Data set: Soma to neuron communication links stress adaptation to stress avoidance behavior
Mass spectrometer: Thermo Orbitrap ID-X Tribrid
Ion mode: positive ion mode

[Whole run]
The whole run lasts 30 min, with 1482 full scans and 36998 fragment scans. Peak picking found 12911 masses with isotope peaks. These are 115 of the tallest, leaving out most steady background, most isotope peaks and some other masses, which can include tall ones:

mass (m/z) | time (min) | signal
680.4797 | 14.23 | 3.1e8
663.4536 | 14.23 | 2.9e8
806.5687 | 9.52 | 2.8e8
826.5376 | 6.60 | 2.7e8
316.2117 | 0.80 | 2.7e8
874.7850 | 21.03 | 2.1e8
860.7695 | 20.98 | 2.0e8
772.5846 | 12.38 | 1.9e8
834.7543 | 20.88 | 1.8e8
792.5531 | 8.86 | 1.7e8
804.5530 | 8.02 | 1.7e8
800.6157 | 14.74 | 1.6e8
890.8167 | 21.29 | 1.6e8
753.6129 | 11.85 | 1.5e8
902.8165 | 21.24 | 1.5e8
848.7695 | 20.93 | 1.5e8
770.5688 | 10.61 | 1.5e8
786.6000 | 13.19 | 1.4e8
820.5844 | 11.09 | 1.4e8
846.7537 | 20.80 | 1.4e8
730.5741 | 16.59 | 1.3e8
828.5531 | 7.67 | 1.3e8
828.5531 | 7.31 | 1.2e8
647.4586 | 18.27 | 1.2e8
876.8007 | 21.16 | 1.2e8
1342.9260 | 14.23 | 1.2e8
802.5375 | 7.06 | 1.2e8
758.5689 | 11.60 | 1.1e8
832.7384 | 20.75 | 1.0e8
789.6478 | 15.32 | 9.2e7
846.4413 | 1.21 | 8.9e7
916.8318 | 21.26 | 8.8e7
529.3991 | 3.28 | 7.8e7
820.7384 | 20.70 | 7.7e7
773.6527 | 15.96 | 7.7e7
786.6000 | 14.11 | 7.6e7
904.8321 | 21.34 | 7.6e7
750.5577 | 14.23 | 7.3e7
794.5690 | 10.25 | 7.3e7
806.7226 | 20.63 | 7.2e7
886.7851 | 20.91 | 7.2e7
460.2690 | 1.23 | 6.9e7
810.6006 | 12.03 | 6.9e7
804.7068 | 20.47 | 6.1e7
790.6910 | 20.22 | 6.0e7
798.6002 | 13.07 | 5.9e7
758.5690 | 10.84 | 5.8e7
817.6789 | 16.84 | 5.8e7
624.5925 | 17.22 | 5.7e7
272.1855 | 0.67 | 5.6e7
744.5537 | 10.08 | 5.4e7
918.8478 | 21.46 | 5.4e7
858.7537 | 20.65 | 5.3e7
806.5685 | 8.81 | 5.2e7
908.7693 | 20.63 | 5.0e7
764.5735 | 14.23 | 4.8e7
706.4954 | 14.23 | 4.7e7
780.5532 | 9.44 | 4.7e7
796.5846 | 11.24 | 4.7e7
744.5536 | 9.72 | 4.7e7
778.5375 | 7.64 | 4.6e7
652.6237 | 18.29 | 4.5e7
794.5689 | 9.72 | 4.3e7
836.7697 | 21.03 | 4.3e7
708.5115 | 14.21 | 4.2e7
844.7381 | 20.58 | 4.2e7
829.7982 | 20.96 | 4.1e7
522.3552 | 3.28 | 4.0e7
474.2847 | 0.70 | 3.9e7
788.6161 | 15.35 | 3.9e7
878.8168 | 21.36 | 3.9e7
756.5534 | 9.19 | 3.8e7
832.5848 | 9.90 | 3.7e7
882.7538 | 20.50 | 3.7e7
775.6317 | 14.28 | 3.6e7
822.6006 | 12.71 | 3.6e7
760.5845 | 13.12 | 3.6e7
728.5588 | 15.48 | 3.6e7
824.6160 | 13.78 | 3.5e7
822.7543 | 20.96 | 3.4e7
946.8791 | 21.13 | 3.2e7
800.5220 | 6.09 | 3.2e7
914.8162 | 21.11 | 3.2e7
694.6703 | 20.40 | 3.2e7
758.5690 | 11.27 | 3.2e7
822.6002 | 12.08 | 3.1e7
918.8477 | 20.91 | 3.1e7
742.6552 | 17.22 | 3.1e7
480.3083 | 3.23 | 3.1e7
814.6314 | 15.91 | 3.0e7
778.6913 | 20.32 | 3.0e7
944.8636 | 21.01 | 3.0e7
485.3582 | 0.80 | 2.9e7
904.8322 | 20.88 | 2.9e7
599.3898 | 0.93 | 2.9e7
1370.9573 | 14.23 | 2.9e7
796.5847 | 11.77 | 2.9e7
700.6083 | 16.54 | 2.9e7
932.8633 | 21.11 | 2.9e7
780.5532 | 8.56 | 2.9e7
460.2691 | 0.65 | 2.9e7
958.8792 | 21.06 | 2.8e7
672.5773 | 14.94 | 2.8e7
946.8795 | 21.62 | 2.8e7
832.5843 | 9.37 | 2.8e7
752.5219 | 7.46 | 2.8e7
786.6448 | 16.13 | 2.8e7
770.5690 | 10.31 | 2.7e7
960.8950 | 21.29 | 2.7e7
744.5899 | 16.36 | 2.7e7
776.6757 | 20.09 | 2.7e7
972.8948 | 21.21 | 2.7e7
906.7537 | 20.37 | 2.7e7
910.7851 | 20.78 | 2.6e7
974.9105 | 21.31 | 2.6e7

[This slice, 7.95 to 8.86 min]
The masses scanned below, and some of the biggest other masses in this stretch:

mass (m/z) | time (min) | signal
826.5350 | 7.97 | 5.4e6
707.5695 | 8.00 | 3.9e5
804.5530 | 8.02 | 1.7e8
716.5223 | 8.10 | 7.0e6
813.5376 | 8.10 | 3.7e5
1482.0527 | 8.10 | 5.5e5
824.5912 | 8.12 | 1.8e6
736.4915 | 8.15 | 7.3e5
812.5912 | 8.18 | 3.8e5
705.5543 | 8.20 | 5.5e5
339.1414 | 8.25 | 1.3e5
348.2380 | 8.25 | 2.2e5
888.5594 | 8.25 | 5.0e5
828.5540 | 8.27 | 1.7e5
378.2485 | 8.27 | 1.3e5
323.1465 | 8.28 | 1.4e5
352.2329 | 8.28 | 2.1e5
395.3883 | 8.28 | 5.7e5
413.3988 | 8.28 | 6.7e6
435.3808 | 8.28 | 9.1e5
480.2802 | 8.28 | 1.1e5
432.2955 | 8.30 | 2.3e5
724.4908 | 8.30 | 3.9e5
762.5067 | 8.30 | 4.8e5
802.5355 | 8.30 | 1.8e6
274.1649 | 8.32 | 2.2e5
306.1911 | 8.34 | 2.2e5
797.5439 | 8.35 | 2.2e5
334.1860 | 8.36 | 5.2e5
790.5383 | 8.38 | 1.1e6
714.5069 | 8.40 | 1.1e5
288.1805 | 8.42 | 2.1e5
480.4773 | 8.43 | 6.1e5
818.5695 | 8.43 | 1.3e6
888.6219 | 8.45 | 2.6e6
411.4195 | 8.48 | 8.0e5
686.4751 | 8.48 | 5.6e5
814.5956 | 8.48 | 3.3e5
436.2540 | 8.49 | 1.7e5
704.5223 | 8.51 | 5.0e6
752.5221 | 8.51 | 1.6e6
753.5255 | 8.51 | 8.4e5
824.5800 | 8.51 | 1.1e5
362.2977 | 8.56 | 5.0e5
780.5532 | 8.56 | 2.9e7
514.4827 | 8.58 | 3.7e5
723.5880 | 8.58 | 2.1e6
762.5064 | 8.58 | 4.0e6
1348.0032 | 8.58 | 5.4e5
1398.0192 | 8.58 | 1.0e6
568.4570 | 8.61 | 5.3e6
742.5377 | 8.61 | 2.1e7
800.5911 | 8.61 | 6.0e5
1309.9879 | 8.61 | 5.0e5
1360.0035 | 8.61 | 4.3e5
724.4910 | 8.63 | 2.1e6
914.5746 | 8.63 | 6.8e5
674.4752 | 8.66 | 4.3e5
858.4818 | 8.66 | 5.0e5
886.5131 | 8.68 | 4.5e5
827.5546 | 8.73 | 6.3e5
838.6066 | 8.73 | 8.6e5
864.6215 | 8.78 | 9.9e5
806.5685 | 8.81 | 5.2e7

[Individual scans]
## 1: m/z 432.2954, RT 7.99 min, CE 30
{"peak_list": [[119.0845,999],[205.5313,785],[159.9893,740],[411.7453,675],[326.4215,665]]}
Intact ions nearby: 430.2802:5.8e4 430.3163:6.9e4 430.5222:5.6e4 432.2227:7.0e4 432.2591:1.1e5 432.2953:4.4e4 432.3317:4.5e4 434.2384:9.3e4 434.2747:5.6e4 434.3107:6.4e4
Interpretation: Best ion formula, uncertain: C22H42NO7+. A better scan would help confirm this. Some main peaks are unassigned, so the spectrum may be mixed. The spectrum may be mixed.

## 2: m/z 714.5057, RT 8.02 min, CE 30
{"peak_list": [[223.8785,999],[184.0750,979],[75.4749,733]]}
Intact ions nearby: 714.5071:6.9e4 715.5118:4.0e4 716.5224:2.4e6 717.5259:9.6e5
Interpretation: Best ion formula, uncertain: C39H73NO8P+. A better scan would help confirm this. Some main peaks are unassigned, so the spectrum may be mixed.

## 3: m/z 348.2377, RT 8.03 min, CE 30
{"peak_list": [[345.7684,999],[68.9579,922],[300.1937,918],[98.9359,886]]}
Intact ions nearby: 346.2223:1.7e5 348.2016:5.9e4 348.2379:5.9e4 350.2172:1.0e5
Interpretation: Best ion formula, uncertain: C17H34NO6+. This ion alone may not settle the call. Some main peaks are unassigned, so the spectrum may be mixed. The spectrum may be mixed.

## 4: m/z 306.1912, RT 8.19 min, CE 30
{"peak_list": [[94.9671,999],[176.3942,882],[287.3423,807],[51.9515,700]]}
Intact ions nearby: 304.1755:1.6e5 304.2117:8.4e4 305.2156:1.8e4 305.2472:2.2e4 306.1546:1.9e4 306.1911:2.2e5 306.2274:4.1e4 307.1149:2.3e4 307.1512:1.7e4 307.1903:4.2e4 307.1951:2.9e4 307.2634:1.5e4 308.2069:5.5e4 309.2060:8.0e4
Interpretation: Best ion formula, uncertain: C14H28NO6+. A better scan would help confirm this. Some main peaks are unassigned, so the spectrum may be mixed.

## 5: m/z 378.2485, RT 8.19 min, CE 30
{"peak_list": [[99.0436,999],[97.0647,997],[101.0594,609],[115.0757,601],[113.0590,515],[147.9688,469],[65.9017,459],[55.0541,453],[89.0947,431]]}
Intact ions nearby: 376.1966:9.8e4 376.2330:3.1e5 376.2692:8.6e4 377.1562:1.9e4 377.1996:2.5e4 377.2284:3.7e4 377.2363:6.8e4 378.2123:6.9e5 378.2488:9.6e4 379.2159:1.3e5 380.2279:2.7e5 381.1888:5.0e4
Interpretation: C18H36NO7+; most likely C18H32O7 as [M+NH4]+. No structure assigned. (p = 0.85) The spectrum may be mixed.
Peak assignments:
  55.0541 C4H7+
  97.0647 C6H9O+
  99.0436 C5H7O2+
  101.0594 C5H9O2+
  113.0590 C6H9O2+
  115.0757 C6H11O2+

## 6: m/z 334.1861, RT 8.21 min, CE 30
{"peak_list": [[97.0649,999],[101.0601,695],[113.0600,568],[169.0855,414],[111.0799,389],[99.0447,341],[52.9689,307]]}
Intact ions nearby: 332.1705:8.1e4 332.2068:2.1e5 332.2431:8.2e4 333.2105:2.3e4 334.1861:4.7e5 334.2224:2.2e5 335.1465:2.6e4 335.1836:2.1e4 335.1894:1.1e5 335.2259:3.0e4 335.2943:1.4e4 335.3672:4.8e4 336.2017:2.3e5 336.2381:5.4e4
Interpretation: C15H28NO7+; most likely C15H24O7 as [M+NH4]+. No structure assigned. (p = 0.78).
Peak assignments:
  97.0649 C6H9O+
  99.0447 C5H7O2+
  101.0601 C5H9O2+
  111.0799 C7H11O+
  113.0600 C6H9O2+
  169.0855 C9H13O3+

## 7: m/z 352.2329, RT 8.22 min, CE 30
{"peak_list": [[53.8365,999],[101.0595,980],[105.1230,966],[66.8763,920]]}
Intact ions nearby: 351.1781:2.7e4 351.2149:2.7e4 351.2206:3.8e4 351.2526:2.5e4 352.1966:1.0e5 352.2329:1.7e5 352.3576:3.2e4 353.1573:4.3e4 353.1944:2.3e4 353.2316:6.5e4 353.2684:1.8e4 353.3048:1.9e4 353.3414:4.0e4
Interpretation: The ion is C16H34NO7+. This ion alone may not settle the call.

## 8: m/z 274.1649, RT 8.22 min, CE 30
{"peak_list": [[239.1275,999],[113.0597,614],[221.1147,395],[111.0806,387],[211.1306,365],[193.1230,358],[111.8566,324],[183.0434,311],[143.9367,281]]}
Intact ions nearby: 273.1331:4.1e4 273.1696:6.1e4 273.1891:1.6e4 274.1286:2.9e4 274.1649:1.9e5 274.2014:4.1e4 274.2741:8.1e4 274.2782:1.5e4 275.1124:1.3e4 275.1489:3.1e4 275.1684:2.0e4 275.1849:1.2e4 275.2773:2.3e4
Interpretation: The ion is C13H24NO5+. A better scan would help confirm this.

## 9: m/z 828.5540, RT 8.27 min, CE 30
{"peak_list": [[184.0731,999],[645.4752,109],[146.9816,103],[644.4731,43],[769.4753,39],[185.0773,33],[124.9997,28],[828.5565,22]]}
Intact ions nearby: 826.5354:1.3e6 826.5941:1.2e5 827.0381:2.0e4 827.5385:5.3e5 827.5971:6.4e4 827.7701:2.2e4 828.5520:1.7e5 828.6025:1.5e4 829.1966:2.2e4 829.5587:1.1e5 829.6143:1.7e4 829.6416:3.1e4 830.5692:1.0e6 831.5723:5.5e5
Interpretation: Probably PC 40:9, C48H78NO8P, as [M+H]+. (p = 0.84).
Peak assignments:
  184.0731 C5H15NO4P+
  645.4752 C42H63NO4+•
  828.5565 C48H79NO8P+ precursor

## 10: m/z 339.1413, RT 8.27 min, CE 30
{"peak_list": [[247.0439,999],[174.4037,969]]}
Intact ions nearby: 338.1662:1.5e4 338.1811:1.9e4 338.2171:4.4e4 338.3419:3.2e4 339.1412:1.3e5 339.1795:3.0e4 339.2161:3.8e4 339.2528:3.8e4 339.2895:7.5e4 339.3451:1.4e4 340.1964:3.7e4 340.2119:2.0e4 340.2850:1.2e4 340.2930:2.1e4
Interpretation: Best ion formula, uncertain: C15H24NaO7+. This ion alone may not settle the call. Some main peaks are unassigned, so the spectrum may be mixed. The spectrum may be mixed.

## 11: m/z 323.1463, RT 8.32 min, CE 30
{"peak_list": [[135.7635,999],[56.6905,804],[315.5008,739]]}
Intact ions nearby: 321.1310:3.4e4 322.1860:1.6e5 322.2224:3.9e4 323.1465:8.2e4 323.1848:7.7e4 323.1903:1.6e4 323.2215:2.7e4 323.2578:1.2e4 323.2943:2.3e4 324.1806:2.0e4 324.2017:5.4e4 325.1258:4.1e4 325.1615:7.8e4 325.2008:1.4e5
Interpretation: Best ion formula, uncertain: C15H24NaO6+. This ion alone may not settle the call. Some main peaks are unassigned, so the spectrum may be mixed. The spectrum may be mixed.

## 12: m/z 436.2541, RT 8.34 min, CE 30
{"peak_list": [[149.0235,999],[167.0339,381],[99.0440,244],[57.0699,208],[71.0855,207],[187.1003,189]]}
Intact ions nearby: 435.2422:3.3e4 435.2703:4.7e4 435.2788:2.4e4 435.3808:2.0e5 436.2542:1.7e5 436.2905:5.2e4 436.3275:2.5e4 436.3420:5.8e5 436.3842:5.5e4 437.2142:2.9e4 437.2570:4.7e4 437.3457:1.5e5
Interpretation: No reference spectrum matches. No formula scored well. Low-mass fragments fit 99.0440 C5H7O2+, 71.0855 C5H11+, 57.0699 C4H9+. The spectrum may be mixed.

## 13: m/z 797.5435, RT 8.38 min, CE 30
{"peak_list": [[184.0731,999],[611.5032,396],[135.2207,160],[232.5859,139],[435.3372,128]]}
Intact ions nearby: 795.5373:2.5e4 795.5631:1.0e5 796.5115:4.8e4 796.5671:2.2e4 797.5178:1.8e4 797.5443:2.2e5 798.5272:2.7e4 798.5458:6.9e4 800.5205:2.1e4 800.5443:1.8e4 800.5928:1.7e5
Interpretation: Best ion formula, uncertain: C43H78N2O9P+. (p = 0.62).
Peak assignments:
  184.0731 C5H15NO4P+
  611.5032 C40H67O4+

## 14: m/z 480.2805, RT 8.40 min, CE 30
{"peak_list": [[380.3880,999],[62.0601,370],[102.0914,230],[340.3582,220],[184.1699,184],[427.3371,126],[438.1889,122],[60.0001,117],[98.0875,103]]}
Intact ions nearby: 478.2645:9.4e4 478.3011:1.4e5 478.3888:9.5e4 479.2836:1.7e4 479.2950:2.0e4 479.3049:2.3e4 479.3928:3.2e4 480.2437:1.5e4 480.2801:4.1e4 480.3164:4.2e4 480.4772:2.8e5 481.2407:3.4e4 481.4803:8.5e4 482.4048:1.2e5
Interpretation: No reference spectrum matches. No formula scored well. Low-mass fragments fit 102.0914 C5H12NO+, 62.0601 C2H8NO+. The spectrum may be mixed.

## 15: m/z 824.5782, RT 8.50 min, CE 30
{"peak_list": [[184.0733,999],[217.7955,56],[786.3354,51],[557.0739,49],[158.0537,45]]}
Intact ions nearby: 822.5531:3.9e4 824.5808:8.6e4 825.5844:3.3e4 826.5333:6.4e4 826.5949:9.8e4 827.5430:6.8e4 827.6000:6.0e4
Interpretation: Tentatively the lipid PC 38:5;O (C46H82NO9P, [M+H]+). A better scan would help confirm this. (p = 0.67).
Peak assignments:
  184.0733 C5H15NO4P+

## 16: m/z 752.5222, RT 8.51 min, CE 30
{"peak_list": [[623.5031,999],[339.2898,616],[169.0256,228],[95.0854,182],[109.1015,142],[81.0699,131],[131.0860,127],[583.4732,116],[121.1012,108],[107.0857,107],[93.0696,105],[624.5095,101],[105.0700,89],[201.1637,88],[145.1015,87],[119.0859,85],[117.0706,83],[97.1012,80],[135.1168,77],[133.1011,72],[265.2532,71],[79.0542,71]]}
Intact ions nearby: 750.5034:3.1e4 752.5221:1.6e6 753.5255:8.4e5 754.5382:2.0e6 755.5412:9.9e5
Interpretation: The ion is C42H75NO8P+. (p = 1.00). Likely class: Glycerophospholipids.
Peak assignments:
  79.0542 C6H7+
  81.0699 C6H9+
  93.0696 C7H9+
  95.0854 C7H11+
  97.1012 C7H13+
  105.0700 C8H9+
  107.0857 C8H11+
  109.1015 C8H13+
  117.0706 C9H9+
  119.0859 C9H11+
  121.1012 C9H13+
  131.0860 C10H11+
  133.1011 C10H13+
  135.1168 C10H15+
  145.1015 C11H13+
  169.0256 C4H10O5P+
  201.1637 C15H21+
  583.4732 C41H61NO+•
  623.5031 C41H67O4+
  624.5095 C37H71NO4P+

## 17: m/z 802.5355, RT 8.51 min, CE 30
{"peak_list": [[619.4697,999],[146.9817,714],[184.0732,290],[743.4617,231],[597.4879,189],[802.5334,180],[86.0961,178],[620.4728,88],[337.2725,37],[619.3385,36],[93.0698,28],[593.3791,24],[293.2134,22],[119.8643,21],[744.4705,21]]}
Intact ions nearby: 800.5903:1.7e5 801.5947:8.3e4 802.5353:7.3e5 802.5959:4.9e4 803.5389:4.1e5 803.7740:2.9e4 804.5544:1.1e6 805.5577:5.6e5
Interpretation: C44H78NNaO8P+; most likely C44H78NO8P as [M+Na]+. No structure assigned. (p = 0.96). Likely class: Glycerophospholipids.
Peak assignments:
  86.0961 C5H12N+
  146.9817 C2H5NaO4P+
  597.4879 C39H65O4+
  743.4617 C41H69NaO8P+
  802.5334 C44H78NNaO8P+ precursor

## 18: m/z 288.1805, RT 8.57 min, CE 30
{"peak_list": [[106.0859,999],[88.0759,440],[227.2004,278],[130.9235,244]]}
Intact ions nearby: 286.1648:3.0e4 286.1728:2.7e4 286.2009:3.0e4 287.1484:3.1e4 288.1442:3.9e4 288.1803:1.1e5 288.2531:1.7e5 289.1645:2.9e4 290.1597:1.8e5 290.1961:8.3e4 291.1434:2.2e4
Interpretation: The ion is C14H26NO5+. A better scan would help confirm this. (p = 0.90) The spectrum may be mixed.
Peak assignments:
  88.0759 C4H10NO+
  106.0859 C4H12NO2+

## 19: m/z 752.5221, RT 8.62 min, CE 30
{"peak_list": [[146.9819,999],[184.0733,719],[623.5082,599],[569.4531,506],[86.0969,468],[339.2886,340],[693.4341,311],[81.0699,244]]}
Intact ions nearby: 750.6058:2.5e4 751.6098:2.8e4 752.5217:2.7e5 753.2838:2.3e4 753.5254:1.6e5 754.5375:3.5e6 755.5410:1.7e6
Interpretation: C40H76NNaO8P+; most likely C40H76NO8P as [M+Na]+. No structure assigned. (p = 0.85). Likely class: Glycerophospholipids.
Peak assignments:
  81.0699 C6H9+
  86.0969 C5H12N+
  146.9819 C2H5NaO4P+
  339.2886 C21H39O3+

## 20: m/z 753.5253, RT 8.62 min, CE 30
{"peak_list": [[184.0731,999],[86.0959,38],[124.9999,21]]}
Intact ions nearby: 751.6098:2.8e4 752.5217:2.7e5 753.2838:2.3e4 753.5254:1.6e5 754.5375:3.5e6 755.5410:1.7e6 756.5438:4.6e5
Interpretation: The ion is C40H76NNaO8P+. (p = 0.90) Likely class: Glycerophospholipids. What was isolated is the M+1 isotope of that ion.

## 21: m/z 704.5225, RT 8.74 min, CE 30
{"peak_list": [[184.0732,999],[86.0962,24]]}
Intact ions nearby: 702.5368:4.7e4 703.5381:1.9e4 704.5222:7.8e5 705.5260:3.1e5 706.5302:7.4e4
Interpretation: Lipid PC 30:1 (C38H74NO8P, [M+H]+); chains and positions are not fixed. (p = 0.99).
Peak assignments:
  184.0732 C5H15NO4P+

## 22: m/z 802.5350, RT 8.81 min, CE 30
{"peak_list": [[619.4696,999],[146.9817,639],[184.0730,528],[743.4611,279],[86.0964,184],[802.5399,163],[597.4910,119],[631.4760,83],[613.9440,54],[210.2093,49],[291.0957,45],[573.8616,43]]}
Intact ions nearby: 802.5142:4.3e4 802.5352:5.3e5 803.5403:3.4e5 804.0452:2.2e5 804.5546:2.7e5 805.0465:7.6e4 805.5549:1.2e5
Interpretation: C44H78NNaO8P+; most likely C44H78NO8P as [M+Na]+. No structure assigned. (p = 0.95). Likely class: Glycerophospholipids.
Peak assignments:
  86.0964 C5H12N+
  146.9817 C2H5NaO4P+
  291.0957 C10H21NaO6P+
  743.4611 C41H69NaO8P+
  802.5399 C44H78NNaO8P+ precursor

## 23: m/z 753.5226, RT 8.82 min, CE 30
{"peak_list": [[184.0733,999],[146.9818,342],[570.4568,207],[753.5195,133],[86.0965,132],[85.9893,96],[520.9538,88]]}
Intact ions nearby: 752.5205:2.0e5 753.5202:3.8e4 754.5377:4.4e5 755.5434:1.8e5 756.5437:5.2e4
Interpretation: Best ion formula, uncertain: C40H76NNaO8P+. (p = 0.88) Likely class: Glycerophospholipids. What was isolated is the M+1 isotope of that ion.

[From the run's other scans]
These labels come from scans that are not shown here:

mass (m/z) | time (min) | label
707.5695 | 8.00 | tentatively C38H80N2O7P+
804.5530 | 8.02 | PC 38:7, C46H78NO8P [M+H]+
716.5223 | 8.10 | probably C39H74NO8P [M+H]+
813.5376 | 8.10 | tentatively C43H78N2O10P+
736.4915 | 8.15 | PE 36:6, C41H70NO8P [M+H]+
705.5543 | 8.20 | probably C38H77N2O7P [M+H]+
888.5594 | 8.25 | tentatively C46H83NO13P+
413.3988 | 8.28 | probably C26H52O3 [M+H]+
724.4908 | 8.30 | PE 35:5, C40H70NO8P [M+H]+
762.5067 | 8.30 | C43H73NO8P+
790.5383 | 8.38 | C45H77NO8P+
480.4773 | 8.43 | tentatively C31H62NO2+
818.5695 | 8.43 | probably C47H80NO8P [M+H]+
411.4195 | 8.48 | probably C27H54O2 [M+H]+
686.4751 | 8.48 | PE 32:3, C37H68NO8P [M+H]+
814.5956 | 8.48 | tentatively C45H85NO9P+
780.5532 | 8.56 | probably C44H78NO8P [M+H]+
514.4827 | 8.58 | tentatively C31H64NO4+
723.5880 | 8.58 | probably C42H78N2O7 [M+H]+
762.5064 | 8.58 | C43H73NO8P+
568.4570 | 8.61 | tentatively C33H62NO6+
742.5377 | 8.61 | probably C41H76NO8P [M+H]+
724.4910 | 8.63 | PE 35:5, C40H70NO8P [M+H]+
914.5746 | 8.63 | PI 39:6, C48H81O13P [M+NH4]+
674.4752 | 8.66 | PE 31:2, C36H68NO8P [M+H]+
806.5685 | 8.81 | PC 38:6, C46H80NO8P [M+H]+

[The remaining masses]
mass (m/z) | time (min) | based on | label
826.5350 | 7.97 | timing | probably [M+Na]+ of the molecule that gives 804.5530 (PC 38:7)
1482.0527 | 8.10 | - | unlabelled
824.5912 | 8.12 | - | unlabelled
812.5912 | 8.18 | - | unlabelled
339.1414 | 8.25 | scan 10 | tentatively C15H24NaO7+ (the spectrum may be mixed)
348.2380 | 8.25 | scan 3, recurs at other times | tentatively C17H34NO6+ (the spectrum may be mixed) (perhaps background, or a peak's tail)
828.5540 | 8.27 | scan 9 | likely PC 40:9, C48H78NO8P [M+H]+
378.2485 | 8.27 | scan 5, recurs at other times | probably C18H32O7 [M+NH4]+ (the spectrum may be mixed) (perhaps background, or a peak's tail)
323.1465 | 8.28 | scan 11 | tentatively C15H24NaO6+ (the spectrum may be mixed)
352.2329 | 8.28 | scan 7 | probably C16H34NO7+
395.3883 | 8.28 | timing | probably [M+H-H2O]+ of the molecule that gives 413.3988 (C26H52O3)
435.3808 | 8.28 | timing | probably [M+Na]+ of the molecule that gives 413.3988 (C26H52O3)
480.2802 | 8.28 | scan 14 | unlabelled
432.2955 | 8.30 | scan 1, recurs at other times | tentatively C22H42NO7+ (the spectrum may be mixed) (perhaps background, or a peak's tail)
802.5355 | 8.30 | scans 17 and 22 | probably C44H78NO8P [M+Na]+
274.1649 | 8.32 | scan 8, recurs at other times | probably C13H24NO5+ (perhaps background, or a peak's tail)
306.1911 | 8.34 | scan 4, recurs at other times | tentatively C14H28NO6+ (the spectrum may be mixed) (perhaps background, or a peak's tail)
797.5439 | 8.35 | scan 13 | tentatively C43H78N2O9P+
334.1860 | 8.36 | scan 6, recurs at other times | probably C15H24O7 [M+NH4]+ (perhaps background, or a peak's tail)
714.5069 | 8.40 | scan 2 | tentatively C39H73NO8P+ (the spectrum may be mixed)
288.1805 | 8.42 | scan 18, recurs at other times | probably C14H26NO5+ (the spectrum may be mixed) (perhaps background, or a peak's tail)
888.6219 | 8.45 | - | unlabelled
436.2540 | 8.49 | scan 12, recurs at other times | unlabelled (perhaps background, or a peak's tail)
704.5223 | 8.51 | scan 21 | PC 30:1, C38H74NO8P [M+H]+
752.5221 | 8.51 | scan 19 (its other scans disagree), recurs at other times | probably C40H76NO8P [M+Na]+ (perhaps background, or a peak's tail)
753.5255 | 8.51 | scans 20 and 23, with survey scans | probably an isotope peak of 752.5221
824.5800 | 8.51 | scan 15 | tentatively PC 38:5;O, C46H82NO9P [M+H]+
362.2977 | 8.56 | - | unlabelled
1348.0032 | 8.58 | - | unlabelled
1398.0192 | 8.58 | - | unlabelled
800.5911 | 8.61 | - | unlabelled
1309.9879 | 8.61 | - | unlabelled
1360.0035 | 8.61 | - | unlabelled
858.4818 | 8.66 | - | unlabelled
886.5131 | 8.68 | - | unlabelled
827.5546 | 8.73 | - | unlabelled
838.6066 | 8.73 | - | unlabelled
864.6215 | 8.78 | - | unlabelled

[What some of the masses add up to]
- At 8.02 min, 2 masses probably come from one molecule, PC 38:7 (C46H78NO8P): 804.5530 [M+H]+ and 826.5350 [M+Na]+.
- At 8.28 min, 3 masses probably come from one molecule, C26H52O3: 413.3988 [M+H]+, 435.3808 [M+Na]+ and 395.3883 [M+H-H2O]+.